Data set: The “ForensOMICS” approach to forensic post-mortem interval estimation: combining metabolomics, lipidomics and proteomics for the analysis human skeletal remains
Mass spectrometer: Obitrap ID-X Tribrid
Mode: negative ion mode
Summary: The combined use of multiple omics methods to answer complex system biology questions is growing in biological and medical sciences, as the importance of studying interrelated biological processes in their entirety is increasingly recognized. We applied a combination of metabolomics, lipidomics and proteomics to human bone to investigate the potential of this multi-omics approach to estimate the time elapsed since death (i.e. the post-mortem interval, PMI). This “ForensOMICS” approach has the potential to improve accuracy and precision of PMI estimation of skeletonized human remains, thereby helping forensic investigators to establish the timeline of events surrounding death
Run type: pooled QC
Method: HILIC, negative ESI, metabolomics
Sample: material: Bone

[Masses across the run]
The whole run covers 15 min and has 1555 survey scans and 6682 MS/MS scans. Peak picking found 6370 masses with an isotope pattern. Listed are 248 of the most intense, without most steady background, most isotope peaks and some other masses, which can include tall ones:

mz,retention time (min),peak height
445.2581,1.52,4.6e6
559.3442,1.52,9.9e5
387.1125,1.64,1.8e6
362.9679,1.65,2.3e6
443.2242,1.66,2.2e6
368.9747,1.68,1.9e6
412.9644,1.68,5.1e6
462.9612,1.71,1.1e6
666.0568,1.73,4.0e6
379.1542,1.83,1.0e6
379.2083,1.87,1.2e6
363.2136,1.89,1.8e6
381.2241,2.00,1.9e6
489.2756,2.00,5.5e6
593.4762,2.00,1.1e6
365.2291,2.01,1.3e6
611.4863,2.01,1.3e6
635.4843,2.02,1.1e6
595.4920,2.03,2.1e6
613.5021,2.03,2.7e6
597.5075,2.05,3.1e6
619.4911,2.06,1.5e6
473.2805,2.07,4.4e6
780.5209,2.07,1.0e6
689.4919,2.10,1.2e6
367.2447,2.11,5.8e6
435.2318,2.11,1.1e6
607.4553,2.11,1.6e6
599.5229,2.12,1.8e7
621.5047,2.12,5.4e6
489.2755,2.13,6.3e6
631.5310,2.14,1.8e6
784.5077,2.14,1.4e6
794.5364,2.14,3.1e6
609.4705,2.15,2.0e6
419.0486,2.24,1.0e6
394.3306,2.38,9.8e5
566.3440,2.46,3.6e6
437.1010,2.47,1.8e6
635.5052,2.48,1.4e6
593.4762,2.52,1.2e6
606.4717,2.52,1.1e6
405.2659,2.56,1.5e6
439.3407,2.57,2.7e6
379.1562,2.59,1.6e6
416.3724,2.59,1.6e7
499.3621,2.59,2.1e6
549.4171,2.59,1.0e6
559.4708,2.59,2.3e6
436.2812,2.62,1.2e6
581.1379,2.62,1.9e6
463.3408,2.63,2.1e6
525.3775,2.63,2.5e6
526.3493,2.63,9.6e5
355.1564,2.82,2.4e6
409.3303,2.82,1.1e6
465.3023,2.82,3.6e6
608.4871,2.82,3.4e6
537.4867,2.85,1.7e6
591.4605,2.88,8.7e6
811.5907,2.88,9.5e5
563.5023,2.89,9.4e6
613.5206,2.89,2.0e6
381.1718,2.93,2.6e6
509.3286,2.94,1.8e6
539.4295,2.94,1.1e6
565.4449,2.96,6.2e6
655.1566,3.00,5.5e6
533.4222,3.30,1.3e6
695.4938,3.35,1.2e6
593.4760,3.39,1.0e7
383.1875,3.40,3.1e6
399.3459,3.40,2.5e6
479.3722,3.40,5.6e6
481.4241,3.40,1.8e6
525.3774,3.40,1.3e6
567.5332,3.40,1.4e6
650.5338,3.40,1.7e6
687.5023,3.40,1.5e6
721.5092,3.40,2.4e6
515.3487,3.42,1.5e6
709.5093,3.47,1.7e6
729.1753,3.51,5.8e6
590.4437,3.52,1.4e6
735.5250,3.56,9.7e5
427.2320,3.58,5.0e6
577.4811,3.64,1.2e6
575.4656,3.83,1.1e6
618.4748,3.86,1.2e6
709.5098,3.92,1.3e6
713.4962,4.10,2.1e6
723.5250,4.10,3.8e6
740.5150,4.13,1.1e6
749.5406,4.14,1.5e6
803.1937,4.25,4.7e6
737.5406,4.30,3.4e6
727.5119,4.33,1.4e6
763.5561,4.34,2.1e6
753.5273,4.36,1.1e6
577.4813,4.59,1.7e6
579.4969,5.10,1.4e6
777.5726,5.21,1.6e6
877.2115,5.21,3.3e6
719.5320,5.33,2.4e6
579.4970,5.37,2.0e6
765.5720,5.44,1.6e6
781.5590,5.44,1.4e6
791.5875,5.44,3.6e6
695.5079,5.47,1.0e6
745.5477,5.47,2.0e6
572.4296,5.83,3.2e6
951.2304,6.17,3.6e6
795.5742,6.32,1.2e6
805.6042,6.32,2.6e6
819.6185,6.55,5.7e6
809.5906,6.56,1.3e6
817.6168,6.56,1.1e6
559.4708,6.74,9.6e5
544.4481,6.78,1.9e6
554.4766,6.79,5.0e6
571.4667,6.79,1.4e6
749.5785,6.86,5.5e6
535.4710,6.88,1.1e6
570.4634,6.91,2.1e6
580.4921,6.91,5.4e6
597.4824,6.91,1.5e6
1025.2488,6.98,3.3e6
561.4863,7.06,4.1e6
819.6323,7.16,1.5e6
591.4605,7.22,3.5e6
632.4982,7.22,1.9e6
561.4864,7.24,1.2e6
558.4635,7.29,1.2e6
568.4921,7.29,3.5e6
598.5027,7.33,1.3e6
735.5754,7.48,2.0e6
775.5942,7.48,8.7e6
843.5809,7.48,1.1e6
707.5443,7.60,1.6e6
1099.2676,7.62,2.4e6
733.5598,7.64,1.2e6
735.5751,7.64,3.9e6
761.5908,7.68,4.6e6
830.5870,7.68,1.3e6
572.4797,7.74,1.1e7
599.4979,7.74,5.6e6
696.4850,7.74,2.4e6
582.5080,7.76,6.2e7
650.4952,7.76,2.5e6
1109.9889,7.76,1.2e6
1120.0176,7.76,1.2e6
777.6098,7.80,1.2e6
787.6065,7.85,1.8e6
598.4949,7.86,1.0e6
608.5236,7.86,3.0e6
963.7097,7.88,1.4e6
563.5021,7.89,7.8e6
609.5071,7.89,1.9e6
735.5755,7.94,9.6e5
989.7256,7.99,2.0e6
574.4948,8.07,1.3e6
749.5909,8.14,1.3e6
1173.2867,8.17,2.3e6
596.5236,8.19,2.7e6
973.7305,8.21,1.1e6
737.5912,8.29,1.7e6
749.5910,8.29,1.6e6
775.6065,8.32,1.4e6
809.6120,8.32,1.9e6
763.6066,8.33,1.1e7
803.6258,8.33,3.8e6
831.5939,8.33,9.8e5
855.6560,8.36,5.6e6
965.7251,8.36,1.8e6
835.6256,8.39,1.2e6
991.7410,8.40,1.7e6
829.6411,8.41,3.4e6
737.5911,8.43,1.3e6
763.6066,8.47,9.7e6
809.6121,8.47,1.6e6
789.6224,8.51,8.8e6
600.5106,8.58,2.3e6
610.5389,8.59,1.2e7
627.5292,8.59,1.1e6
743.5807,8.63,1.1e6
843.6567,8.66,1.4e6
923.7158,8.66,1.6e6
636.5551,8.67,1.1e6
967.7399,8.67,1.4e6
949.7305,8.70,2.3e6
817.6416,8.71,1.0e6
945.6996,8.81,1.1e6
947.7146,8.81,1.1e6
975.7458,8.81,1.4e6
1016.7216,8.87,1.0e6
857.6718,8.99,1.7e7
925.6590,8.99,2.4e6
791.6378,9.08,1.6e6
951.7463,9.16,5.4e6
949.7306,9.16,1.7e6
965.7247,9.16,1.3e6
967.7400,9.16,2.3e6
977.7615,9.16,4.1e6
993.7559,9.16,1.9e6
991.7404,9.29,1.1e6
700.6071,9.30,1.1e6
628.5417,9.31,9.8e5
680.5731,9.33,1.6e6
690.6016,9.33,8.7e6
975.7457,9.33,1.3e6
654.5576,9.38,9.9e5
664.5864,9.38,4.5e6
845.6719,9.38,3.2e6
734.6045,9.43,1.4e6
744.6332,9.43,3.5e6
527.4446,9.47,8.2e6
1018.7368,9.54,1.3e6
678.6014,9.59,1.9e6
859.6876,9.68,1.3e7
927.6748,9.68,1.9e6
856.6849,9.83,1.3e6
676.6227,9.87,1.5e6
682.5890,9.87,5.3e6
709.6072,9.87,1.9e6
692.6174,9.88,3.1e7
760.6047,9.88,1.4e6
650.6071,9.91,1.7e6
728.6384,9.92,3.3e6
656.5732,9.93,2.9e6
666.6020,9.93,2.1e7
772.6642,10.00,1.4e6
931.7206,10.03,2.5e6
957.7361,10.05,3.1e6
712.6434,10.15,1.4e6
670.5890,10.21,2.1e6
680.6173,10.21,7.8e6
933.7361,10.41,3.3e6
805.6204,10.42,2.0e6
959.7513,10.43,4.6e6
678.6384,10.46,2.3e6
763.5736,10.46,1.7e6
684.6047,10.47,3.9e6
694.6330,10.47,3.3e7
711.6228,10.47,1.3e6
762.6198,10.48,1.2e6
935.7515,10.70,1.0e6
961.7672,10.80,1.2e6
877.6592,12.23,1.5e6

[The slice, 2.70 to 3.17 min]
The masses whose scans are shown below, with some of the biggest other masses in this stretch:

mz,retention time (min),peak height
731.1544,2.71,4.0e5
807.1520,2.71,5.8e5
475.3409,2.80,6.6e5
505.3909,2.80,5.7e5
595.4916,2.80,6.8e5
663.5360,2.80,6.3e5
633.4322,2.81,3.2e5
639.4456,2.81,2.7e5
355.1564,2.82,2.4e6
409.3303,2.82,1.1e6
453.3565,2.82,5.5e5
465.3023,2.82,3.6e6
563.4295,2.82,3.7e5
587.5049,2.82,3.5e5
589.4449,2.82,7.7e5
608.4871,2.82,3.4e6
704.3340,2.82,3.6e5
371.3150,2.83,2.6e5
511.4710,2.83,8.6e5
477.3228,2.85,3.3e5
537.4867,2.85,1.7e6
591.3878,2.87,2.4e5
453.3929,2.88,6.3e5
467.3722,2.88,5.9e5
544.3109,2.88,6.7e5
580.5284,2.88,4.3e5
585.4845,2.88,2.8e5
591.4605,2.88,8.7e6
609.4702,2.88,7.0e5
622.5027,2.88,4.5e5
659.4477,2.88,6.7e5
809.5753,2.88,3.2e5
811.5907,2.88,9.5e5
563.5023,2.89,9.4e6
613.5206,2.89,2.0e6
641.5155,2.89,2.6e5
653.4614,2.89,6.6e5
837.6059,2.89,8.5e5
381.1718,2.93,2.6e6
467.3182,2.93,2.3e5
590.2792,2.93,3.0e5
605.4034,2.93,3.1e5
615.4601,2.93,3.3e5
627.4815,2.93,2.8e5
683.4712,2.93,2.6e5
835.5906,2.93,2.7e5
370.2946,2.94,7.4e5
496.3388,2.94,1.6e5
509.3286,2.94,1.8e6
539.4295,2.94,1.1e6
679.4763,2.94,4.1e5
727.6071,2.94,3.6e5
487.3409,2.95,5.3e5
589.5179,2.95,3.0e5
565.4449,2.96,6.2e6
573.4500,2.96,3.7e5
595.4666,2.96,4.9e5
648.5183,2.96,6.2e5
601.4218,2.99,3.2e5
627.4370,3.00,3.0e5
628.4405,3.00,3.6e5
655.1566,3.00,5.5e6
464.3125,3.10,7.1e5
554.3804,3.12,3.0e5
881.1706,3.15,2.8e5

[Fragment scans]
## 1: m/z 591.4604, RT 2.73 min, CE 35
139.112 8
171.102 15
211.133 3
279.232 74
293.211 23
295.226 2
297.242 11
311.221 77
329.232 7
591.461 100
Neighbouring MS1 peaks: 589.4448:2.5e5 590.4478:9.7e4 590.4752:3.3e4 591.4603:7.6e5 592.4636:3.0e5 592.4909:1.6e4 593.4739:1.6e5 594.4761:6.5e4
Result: Assigned product ions: 311.221 C18H31O4-, 297.242 C18H33O3-, 293.211 C18H29O3-, 279.232 C18H31O2-, 171.102 C9H15O3-, 139.112 C9H15O-. Composition C36H63O6-; not identified further. Likely class: Fatty Acyls.

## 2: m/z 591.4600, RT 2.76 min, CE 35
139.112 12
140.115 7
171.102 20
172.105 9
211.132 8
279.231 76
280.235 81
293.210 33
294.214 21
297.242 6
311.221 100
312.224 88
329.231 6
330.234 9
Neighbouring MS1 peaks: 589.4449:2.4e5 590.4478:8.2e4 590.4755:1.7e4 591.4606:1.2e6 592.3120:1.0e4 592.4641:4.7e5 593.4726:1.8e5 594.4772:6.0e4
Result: Assigned ions: 311.221 C18H31O4-, 293.210 C18H29O3-, 279.231 C18H31O2-, 171.102 C9H15O3-. Composition C36H63O6-; not identified further. Likely class: Fatty Acyls.

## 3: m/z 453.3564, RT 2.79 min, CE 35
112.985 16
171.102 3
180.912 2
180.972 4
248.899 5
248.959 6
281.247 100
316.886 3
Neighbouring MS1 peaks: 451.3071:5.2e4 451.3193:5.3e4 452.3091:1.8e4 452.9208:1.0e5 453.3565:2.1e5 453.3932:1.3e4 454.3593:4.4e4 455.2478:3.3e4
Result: Composition C27H49O5-; not identified further.

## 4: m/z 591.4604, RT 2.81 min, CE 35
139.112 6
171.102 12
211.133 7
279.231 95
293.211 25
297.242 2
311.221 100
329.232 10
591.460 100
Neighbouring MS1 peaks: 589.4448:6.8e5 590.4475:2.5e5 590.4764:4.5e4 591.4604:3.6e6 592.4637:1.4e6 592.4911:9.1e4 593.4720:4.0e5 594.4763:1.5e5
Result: Peaks explained: 311.221 C18H31O4-, 293.211 C18H29O3-, 279.231 C18H31O2-, 171.102 C9H15O3-. Composition C36H63O6-; not identified further. Likely class: Fatty Acyls.

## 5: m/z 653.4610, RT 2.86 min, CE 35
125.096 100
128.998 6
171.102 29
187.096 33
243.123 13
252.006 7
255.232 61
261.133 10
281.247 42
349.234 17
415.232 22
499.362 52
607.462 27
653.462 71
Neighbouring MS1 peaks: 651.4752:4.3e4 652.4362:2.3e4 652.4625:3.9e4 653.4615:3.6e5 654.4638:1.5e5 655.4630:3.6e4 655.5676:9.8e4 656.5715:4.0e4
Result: Assigned ions: 255.232 C16H31O2-, 125.096 C8H13O-. Composition C37H65O9-; not identified further. Likely class: Glycerolipids.

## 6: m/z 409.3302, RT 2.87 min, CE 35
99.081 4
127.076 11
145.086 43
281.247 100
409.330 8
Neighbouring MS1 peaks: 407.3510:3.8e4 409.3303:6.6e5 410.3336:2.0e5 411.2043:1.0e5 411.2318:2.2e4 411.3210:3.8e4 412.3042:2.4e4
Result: Assigned product ions: 281.247 C18H33O2-, 145.086 C7H13O3-, 127.076 C7H11O2-, 99.081 C6H11O-. Likely formula C25H46O4 ([M-H]-, ion C25H45O4-).

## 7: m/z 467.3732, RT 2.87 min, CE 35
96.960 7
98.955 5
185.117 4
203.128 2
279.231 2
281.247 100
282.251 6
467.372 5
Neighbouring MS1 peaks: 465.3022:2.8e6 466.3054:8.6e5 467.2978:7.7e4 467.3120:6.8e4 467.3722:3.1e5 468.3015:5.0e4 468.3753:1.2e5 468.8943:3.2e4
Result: Fragment formulas: 281.247 C18H33O2-, 185.117 C10H17O3-. Likely formula C28H52O5 ([M-H]-, ion C28H51O5-).
Ranked candidates for C28H52O5 [M-H]-: CCCCCCCCC=CCCCCCCCC(=O)OC(CCCCCCCO)CC(=O)O (in silico): 0.05; CCCCCCCCC=CCCCCCCCC(=O)OC(CCCCCC(C)O)CC(=O)O (in silico): 0.03; not listed: 0.92

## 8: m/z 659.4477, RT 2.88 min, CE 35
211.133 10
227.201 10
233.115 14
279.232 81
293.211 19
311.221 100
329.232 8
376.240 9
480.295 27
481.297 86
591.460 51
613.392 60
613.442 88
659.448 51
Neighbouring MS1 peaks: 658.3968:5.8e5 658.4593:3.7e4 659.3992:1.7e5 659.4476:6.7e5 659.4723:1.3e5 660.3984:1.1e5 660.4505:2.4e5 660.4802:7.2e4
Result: Precursor loses CH2O2 to 613.442. Best ion formula, uncertain: C37H64NaO8-. Another ion of the same compound would help confirm this.

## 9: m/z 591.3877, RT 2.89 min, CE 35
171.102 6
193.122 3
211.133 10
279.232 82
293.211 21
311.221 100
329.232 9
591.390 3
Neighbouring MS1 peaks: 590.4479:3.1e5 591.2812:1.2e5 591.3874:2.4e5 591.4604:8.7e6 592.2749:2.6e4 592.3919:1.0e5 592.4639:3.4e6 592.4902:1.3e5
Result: Likely formula C34H56O8 ([M-H]-, ion C34H55O8-). This scan alone may not settle the call. The spectrum may be mixed.

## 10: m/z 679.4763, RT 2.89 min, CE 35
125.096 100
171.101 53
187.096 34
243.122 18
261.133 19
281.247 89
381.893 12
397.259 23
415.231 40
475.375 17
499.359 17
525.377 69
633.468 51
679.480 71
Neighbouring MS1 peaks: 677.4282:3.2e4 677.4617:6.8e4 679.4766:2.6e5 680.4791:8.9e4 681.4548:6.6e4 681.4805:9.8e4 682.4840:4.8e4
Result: Assigned product ions: 281.247 C18H33O2-, 125.096 C8H13O-. Composition C39H67O9-; not identified further. Likely class: Glycerolipids.

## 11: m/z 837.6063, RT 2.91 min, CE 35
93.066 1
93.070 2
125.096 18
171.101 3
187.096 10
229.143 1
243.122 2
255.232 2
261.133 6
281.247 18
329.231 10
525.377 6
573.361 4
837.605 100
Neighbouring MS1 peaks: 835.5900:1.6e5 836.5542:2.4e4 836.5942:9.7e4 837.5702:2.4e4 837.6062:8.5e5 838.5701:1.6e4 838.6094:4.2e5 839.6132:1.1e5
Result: Assigned product ions: 281.247 C18H33O2-, 125.096 C8H13O-. Likely formula C48H86O11 ([M-H]-, ion C48H85O11-).

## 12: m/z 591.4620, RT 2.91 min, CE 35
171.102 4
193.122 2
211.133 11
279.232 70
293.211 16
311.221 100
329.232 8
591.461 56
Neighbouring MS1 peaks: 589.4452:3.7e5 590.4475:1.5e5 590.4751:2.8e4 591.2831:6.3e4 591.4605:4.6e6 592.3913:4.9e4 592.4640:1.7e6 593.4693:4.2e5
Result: Fragment formulas: 329.232 C18H33O5-, 311.221 C18H31O4-, 293.211 C18H29O3-, 279.232 C18H31O2-, 211.133 C12H19O3-, 171.102 C9H15O3-. Composition C36H63O6-; not identified further. Likely class: Fatty Acyls.

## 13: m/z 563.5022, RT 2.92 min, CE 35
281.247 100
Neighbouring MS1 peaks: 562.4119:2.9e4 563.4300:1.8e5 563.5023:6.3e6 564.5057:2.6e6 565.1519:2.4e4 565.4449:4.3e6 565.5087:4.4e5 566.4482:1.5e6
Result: Composition C36H67O4-; not identified further. This scan alone may not settle the call.

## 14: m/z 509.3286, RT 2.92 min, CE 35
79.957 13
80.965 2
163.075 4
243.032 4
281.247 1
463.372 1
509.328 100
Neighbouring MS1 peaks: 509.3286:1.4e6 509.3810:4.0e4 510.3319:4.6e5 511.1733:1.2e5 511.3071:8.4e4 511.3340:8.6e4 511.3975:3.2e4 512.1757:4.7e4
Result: Ranked ion formulas (unconfirmed): C29H49O5S-, score 0.13. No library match.

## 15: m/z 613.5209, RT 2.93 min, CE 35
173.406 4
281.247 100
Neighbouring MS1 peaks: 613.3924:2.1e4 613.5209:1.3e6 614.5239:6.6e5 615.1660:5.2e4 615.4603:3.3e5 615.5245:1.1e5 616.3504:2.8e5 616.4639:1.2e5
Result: Best ion formula, uncertain: C40H69O4-. This scan alone may not settle the call.

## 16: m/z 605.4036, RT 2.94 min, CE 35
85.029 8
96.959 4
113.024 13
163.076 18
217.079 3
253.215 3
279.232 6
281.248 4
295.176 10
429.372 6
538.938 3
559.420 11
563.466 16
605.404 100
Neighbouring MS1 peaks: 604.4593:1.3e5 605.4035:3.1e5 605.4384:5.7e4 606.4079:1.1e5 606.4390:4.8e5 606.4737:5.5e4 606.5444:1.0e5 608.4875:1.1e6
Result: Precursor loses C6H8O6 to 429.372. Peaks explained: 163.076 C10H11O2-, 113.024 C5H5O3-. Likely formula C35H58O8 ([M-H]-, ion C35H57O8-).
Ranked candidates for C35H58O8 [M-H]-: Cc1c(C)c2c(c(C)c1OC1OC(C(=O)O)C(O)C(O)C1O)CCC(C)(CCCC(C)CCCC(C)CCCC(C)C)O2 (in silico): 0.11; not listed: 0.89

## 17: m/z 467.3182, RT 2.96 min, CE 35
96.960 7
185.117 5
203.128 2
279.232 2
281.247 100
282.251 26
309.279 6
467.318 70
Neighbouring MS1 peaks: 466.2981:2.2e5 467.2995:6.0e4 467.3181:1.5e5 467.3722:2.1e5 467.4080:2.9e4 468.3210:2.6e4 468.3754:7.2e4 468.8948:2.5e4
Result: No formula scored well. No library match. The spectrum may be mixed.

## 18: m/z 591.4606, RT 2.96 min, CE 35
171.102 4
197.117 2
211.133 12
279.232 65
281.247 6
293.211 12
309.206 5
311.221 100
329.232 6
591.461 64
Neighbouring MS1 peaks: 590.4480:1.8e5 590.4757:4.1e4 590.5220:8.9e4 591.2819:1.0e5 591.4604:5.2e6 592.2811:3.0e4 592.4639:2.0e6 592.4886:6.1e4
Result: Fragments: 311.221 C18H31O4-, 293.211 C18H29O3-, 279.232 C18H31O2-, 211.133 C12H19O3-. Composition C36H63O6-; not identified further. Likely class: Fatty Acyls.

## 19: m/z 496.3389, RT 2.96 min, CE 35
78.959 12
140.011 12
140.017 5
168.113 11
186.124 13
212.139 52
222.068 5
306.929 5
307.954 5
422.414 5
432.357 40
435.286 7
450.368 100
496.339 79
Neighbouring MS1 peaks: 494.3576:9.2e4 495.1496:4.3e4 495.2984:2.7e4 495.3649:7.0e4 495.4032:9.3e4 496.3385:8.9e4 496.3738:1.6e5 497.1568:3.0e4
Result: Peaks explained: 212.139 C8H23NO3P-, 140.011 C2H7NO4P-, 78.959 O3P-. Likely formula C24H52NO7P ([M-H]-, ion C24H51NO7P-). The spectrum may be mixed.

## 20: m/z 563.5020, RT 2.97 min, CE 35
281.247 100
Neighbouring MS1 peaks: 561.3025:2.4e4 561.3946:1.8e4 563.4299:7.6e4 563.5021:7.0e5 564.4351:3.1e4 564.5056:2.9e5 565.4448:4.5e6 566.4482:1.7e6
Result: Composition C36H67O4-; not identified further. This scan alone may not settle the call.

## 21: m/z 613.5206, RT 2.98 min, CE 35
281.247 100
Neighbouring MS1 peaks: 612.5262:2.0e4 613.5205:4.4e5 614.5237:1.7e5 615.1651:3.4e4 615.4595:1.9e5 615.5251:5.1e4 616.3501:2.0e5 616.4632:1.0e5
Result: Best ion formula, uncertain: C40H69O4-.

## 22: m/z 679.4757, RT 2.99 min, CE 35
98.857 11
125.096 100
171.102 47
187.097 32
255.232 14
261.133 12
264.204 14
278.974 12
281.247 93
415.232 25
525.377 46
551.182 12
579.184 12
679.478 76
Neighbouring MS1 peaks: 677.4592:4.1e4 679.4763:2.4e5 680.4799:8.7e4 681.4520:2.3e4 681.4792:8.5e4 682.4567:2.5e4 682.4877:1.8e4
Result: Fragment formulas: 525.377 C30H53O7-, 281.247 C18H33O2-, 171.102 C9H15O3-, 125.096 C8H13O-. Composition C39H67O9-; not identified further. Likely class: Glycerolipids.

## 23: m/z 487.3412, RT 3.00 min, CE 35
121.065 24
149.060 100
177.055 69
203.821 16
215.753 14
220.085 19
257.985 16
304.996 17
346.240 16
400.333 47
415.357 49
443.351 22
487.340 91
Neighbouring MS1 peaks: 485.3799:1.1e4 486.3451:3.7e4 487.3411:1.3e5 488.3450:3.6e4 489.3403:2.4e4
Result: Assigned ions: 443.351 C29H47O3-, 415.357 C28H47O2-, 177.055 C10H9O3-, 149.060 C9H9O2-, 121.065 C8H9O-. Likely formula C30H48O5 ([M-H]-, ion C30H47O5-).

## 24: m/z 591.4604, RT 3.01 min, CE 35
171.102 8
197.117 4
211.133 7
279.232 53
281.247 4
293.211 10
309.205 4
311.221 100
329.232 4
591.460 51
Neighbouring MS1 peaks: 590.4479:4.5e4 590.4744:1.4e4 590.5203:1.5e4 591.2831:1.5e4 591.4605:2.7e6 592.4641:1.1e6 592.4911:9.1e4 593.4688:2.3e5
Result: Fragments: 329.232 C18H33O5-, 311.221 C18H31O4-, 293.211 C18H29O3-, 279.232 C18H31O2-, 211.133 C12H19O3-, 171.102 C9H15O3-. Composition C36H63O6-; not identified further. Likely class: Fatty Acyls.

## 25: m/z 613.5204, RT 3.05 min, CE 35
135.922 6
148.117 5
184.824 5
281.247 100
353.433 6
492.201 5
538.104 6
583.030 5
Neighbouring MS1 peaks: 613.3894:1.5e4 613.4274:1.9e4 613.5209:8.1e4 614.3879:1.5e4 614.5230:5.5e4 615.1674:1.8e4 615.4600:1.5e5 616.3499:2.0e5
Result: Best ion formula, uncertain: C40H69O4-.

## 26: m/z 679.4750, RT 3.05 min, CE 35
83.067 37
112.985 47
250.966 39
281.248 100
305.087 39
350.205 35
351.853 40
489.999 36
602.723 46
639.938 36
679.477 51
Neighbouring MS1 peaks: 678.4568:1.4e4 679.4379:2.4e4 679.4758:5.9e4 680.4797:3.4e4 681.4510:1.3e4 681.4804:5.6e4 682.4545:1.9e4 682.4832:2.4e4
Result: Composition C39H67O9-; not identified further. This scan alone may not settle the call. Some main peaks are unassigned, so the spectrum may be mixed.

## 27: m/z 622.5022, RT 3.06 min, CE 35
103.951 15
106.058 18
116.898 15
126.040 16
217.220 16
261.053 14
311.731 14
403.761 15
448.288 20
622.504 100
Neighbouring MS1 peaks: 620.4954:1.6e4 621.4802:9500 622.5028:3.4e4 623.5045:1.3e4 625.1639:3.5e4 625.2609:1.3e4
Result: Best ion formula, uncertain: C37H68NO6-. This scan alone may not settle the call.

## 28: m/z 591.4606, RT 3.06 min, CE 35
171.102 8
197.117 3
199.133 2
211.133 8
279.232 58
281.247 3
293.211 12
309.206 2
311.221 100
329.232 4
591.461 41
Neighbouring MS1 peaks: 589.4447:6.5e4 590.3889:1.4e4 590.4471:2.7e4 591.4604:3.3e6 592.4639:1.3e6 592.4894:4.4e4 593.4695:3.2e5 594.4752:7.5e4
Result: Assigned ions: 311.221 C18H31O4-, 293.211 C18H29O3-, 279.232 C18H31O2-, 211.133 C12H19O3-. Composition C36H63O6-; not identified further. Likely class: Fatty Acyls.

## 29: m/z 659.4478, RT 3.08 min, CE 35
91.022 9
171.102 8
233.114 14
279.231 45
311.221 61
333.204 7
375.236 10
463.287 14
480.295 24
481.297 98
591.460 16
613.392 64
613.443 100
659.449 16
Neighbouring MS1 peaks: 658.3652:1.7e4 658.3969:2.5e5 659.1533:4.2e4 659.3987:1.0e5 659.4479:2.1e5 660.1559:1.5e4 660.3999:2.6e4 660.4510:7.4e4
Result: Precursor loses CH2O2 to 613.443. Ranked ion formulas (unconfirmed): C34H63N2O10-, score 0.40. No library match.

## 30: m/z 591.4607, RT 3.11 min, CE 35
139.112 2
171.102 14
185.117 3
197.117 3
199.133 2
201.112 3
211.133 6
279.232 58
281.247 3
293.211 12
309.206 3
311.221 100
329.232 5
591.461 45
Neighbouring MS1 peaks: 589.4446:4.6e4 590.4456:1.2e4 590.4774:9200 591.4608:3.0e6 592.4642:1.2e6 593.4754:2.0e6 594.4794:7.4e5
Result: Assigned ions: 311.221 C18H31O4-, 279.232 C18H31O2-, 171.102 C9H15O3-. Composition C36H63O6-; not identified further. Likely class: Fatty Acyls.

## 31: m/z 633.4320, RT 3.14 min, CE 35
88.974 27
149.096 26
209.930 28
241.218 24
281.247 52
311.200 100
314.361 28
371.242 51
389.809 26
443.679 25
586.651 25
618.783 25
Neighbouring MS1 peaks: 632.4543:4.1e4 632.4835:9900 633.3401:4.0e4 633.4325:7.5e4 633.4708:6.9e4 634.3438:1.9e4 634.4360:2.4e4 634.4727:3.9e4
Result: Best ion formula, uncertain: C35H62NaO8-. Another ion of the same compound would help confirm this. The spectrum may be mixed.

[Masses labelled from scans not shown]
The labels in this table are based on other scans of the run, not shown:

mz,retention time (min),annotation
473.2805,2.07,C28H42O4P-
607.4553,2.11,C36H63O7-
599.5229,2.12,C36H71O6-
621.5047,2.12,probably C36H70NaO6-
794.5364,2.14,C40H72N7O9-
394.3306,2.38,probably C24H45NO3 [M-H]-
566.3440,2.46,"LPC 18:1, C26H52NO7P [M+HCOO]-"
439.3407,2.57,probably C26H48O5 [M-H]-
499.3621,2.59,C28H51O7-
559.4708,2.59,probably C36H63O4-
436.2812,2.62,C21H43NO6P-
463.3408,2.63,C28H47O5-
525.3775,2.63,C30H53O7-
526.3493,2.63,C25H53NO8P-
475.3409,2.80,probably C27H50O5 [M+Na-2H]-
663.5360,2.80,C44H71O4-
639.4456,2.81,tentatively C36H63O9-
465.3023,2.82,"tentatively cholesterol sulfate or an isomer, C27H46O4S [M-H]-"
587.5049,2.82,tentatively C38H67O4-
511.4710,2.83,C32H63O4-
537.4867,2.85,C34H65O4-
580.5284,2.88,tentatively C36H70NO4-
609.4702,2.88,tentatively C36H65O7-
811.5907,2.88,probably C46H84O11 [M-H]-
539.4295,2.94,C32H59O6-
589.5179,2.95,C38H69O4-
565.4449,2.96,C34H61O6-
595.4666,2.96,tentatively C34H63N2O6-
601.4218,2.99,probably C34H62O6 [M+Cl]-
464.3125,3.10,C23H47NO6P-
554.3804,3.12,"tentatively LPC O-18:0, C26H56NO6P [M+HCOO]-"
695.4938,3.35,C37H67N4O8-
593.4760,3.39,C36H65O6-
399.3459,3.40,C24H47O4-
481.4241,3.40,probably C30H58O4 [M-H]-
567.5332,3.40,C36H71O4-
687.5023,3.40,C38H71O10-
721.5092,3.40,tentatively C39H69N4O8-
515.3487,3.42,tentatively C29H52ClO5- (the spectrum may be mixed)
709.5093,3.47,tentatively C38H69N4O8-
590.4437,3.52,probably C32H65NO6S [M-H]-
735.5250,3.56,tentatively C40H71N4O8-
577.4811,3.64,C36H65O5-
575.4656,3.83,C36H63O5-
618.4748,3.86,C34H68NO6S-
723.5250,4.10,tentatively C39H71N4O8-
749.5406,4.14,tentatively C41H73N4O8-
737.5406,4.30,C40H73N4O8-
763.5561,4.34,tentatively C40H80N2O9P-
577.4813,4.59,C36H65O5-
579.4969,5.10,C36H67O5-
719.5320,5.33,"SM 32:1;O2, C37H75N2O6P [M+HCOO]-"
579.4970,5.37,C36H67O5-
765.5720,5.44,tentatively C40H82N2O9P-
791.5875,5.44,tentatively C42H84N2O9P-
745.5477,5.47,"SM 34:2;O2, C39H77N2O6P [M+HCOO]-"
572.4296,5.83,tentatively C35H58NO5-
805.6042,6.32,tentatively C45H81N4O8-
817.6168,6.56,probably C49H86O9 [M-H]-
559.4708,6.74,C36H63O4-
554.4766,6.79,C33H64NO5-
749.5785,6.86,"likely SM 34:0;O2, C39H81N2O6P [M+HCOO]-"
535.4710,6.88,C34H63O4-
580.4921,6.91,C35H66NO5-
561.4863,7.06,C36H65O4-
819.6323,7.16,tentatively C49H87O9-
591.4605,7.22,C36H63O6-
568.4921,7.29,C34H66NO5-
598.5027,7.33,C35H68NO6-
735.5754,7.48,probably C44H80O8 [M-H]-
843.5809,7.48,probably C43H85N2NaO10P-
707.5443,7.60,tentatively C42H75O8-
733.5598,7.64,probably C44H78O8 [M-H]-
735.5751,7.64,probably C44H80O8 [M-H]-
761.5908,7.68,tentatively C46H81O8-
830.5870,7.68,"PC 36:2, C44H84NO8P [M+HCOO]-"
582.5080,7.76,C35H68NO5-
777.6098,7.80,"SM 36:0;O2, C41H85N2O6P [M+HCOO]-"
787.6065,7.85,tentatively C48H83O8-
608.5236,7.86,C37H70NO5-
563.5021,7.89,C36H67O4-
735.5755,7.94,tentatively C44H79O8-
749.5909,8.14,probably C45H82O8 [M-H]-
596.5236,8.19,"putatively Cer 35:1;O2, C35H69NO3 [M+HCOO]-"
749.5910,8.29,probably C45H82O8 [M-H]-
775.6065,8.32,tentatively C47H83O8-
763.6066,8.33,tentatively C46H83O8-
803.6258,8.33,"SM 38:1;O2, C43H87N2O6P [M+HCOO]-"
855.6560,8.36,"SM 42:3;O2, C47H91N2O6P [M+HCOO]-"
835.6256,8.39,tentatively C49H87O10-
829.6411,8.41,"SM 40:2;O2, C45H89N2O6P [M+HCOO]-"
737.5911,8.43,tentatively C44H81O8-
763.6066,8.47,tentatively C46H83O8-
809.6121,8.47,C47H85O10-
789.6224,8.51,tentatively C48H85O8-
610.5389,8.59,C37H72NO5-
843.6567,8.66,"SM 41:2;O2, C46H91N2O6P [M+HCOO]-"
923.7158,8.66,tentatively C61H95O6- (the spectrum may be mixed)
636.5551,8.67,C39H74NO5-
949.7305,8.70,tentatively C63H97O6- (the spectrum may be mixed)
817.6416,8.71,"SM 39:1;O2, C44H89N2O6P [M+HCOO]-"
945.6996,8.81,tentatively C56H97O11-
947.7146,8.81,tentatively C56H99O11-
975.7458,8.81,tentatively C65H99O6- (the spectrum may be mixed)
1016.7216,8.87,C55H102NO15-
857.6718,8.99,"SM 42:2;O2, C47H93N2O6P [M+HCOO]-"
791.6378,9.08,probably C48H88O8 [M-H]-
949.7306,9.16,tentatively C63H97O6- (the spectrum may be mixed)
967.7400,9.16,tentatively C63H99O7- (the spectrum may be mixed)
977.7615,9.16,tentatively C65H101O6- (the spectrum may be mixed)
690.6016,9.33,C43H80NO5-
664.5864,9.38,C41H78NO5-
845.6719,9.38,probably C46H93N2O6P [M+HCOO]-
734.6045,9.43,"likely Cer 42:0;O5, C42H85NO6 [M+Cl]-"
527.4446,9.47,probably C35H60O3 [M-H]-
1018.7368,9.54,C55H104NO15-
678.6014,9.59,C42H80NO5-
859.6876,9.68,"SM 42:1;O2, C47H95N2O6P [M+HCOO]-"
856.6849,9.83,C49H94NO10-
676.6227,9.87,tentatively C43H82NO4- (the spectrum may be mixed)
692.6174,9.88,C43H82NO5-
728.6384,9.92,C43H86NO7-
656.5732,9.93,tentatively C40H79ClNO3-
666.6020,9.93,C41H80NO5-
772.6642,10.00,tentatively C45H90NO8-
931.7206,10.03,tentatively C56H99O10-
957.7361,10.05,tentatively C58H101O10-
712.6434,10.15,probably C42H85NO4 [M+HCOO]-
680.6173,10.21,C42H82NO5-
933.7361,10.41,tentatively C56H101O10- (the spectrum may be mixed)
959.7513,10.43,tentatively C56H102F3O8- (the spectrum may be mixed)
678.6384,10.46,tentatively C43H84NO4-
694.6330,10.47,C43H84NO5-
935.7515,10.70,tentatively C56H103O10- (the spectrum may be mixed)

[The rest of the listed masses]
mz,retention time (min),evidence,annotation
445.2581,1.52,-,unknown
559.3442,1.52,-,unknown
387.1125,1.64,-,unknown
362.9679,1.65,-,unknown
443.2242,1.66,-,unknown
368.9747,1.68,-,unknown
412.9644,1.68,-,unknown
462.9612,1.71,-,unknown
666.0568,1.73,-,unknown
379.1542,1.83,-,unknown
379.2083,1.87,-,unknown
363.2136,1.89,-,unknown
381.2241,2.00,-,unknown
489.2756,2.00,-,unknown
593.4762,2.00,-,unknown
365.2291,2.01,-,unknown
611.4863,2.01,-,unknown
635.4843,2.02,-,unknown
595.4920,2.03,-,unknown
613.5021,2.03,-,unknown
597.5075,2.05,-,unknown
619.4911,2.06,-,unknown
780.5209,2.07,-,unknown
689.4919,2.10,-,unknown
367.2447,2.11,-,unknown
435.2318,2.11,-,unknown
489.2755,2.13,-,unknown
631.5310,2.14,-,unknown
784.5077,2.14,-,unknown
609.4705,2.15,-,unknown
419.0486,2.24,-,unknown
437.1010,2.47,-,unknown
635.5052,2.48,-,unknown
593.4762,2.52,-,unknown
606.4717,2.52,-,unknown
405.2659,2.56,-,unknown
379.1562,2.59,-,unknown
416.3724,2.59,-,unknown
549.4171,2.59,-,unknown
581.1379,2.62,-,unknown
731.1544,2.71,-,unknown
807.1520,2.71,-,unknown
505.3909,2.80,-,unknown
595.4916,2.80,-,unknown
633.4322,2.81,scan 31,tentatively C35H62NaO8- (the spectrum may be mixed)
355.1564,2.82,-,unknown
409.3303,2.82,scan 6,probably C25H46O4 [M-H]-
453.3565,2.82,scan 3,C27H49O5-
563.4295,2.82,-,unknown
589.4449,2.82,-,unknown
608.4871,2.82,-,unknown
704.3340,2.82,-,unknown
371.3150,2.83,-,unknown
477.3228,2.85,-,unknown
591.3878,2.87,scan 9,probably C34H56O8 [M-H]- (the spectrum may be mixed)
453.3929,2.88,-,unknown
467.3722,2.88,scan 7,probably C28H52O5 [M-H]-
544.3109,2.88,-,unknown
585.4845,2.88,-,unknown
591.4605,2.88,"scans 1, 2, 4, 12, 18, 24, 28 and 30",C36H63O6-
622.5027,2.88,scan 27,tentatively C37H68NO6-
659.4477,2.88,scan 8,tentatively C37H64NaO8-
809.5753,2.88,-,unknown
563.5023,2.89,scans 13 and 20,probably C36H67O4-
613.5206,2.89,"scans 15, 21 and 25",tentatively C40H69O4-
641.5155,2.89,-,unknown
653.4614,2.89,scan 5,C37H65O9-
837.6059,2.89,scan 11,probably C48H86O11 [M-H]-
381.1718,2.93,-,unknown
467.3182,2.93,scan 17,unknown
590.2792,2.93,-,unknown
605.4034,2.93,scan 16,probably C35H58O8 [M-H]-
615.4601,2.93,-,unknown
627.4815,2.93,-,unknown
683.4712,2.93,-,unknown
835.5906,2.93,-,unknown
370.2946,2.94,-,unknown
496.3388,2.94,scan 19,probably C24H52NO7P [M-H]- (the spectrum may be mixed)
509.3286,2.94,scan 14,unknown
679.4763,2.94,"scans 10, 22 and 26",C39H67O9-
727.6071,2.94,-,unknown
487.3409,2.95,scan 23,probably C30H48O5 [M-H]-
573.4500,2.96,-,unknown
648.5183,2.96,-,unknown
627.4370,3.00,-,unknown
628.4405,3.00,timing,probably [M+NO3]- of the molecule that gives 601.4218 (C34H62O6)
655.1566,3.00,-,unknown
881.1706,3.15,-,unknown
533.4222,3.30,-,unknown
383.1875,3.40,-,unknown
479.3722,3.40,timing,probably [M-H]- of the molecule that gives 515.3487 (tentatively C29H52O5)
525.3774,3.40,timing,probably [M+HCOO]- of the molecule that gives 515.3487 (tentatively C29H52O5)
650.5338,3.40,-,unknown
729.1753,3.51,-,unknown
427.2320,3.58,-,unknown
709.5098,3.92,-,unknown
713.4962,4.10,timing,probably [M+Cl]- of the molecule that gives 723.5250 (tentatively C38H70N4O6)
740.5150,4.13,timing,probably [M+NO3]- of the molecule that gives 723.5250 (tentatively C38H70N4O6)
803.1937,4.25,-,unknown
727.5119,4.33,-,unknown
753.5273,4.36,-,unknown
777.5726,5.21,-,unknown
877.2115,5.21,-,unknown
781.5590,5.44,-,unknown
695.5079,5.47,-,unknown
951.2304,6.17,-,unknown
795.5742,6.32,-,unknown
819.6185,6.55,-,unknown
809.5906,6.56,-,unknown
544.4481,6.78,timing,probably [M+Cl]- of the molecule that gives 554.4766 (C32H63NO3)
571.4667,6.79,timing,probably [M+NO3]- of the molecule that gives 554.4766 (C32H63NO3)
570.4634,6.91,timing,probably [M+Cl]- of the molecule that gives 580.4921 (C34H65NO3)
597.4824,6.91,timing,probably [M+NO3]- of the molecule that gives 580.4921 (C34H65NO3)
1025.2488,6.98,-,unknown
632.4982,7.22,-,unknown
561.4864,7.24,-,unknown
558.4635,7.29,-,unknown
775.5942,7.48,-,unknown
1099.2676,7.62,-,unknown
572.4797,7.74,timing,probably [M+Cl]- of the molecule that gives 582.5080 (C34H67NO3)
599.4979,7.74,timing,probably [M+NO3]- of the molecule that gives 582.5080 (C34H67NO3)
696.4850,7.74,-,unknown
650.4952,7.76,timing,probably [M+HCOO+HCOONa]- of the molecule that gives 582.5080 (C34H67NO3)
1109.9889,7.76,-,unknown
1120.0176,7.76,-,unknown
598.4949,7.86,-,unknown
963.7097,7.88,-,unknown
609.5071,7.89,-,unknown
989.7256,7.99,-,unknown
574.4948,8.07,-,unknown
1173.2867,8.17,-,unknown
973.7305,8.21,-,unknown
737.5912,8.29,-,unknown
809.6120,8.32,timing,probably [M+HCOO]- of the molecule that gives 763.6066 (tentatively C46H84O8)
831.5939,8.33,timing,probably [M-H+HCOONa]- of the molecule that gives 763.6066 (tentatively C46H84O8)
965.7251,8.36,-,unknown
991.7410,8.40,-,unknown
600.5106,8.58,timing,probably [M+Cl]- of the molecule that gives 610.5389 (C36H71NO3)
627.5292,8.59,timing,probably [M+NO3]- of the molecule that gives 610.5389 (C36H71NO3)
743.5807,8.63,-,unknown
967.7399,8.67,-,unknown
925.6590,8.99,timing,probably [M+HCOO+HCOONa]- of the molecule that gives 857.6718 (SM 42:2;O2)
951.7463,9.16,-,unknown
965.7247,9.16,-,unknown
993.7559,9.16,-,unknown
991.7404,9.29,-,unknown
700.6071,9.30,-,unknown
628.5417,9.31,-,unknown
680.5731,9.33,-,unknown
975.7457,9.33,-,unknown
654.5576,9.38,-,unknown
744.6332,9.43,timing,probably [M+HCOO]- of the molecule that gives 734.6045 (likely Cer 42:0;O5)
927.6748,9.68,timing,probably [M+HCOO+HCOONa]- of the molecule that gives 859.6876 (SM 42:1;O2)
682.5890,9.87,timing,probably [M+Cl]- of the molecule that gives 692.6174 (C42H81NO3)
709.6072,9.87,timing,probably [M+NO3]- of the molecule that gives 692.6174 (C42H81NO3)
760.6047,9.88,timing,probably [M+HCOO+HCOONa]- of the molecule that gives 692.6174 (C42H81NO3)
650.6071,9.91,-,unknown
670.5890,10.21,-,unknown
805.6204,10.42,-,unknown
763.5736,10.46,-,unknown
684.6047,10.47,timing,probably [M+Cl]- of the molecule that gives 694.6330 (C42H83NO3)
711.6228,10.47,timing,probably [M+NO3]- of the molecule that gives 694.6330 (C42H83NO3)
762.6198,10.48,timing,probably [M+HCOO+HCOONa]- of the molecule that gives 694.6330 (C42H83NO3)
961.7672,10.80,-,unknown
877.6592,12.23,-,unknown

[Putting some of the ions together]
- At 2.99 min, 2 masses probably come from one molecule, C34H62O6: 601.4218 [M+Cl]- and 628.4405 [M+NO3]-.
- At 3.42 min, 3 masses probably come from one molecule, C29H52O5: 515.3487 [M+Cl]-, 479.3722 [M-H]- and 525.3774 [M+HCOO]-.
- At 4.10 min, 3 masses probably come from one molecule, C38H70N4O6: 723.5250 [M+HCOO]-, 713.4962 [M+Cl]- and 740.5150 [M+NO3]-.
- At 6.79 min, 3 masses probably come from one molecule, C32H63NO3: 554.4766 [M+HCOO]-, 544.4481 [M+Cl]- and 571.4667 [M+NO3]-.
- At 6.91 min, 3 masses probably come from one molecule, C34H65NO3: 580.4921 [M+HCOO]-, 570.4634 [M+Cl]- and 597.4824 [M+NO3]-.
- At 7.76 min, 4 masses probably come from one molecule, C34H67NO3: 582.5080 [M+HCOO]-, 572.4797 [M+Cl]-, 599.4979 [M+NO3]- and 650.4952 [M+HCOO+HCOONa]-.
- At 8.33 min, 3 masses probably come from one molecule, C46H84O8: 763.6066 [M-H]-, 809.6120 [M+HCOO]- and 831.5939 [M-H+HCOONa]-.
- At 8.59 min, 3 masses probably come from one molecule, C36H71NO3: 610.5389 [M+HCOO]-, 600.5106 [M+Cl]- and 627.5292 [M+NO3]-.
- At 8.99 min, 2 masses probably come from one molecule, SM 42:2;O2 (C47H93N2O6P): 857.6718 [M+HCOO]- and 925.6590 [M+HCOO+HCOONa]-.
- At 9.43 min, 2 masses probably come from one molecule, likely Cer 42:0;O5 (C42H85NO6): 734.6045 [M+Cl]- and 744.6332 [M+HCOO]-.
- At 9.68 min, 2 masses probably come from one molecule, SM 42:1;O2 (C47H95N2O6P): 859.6876 [M+HCOO]- and 927.6748 [M+HCOO+HCOONa]-.
- At 9.88 min, 4 masses probably come from one molecule, C42H81NO3: 692.6174 [M+HCOO]-, 682.5890 [M+Cl]-, 709.6072 [M+NO3]- and 760.6047 [M+HCOO+HCOONa]-.
- At 10.47 min, 4 masses probably come from one molecule, C42H83NO3: 694.6330 [M+HCOO]-, 684.6047 [M+Cl]-, 711.6228 [M+NO3]- and 762.6198 [M+HCOO+HCOONa]-.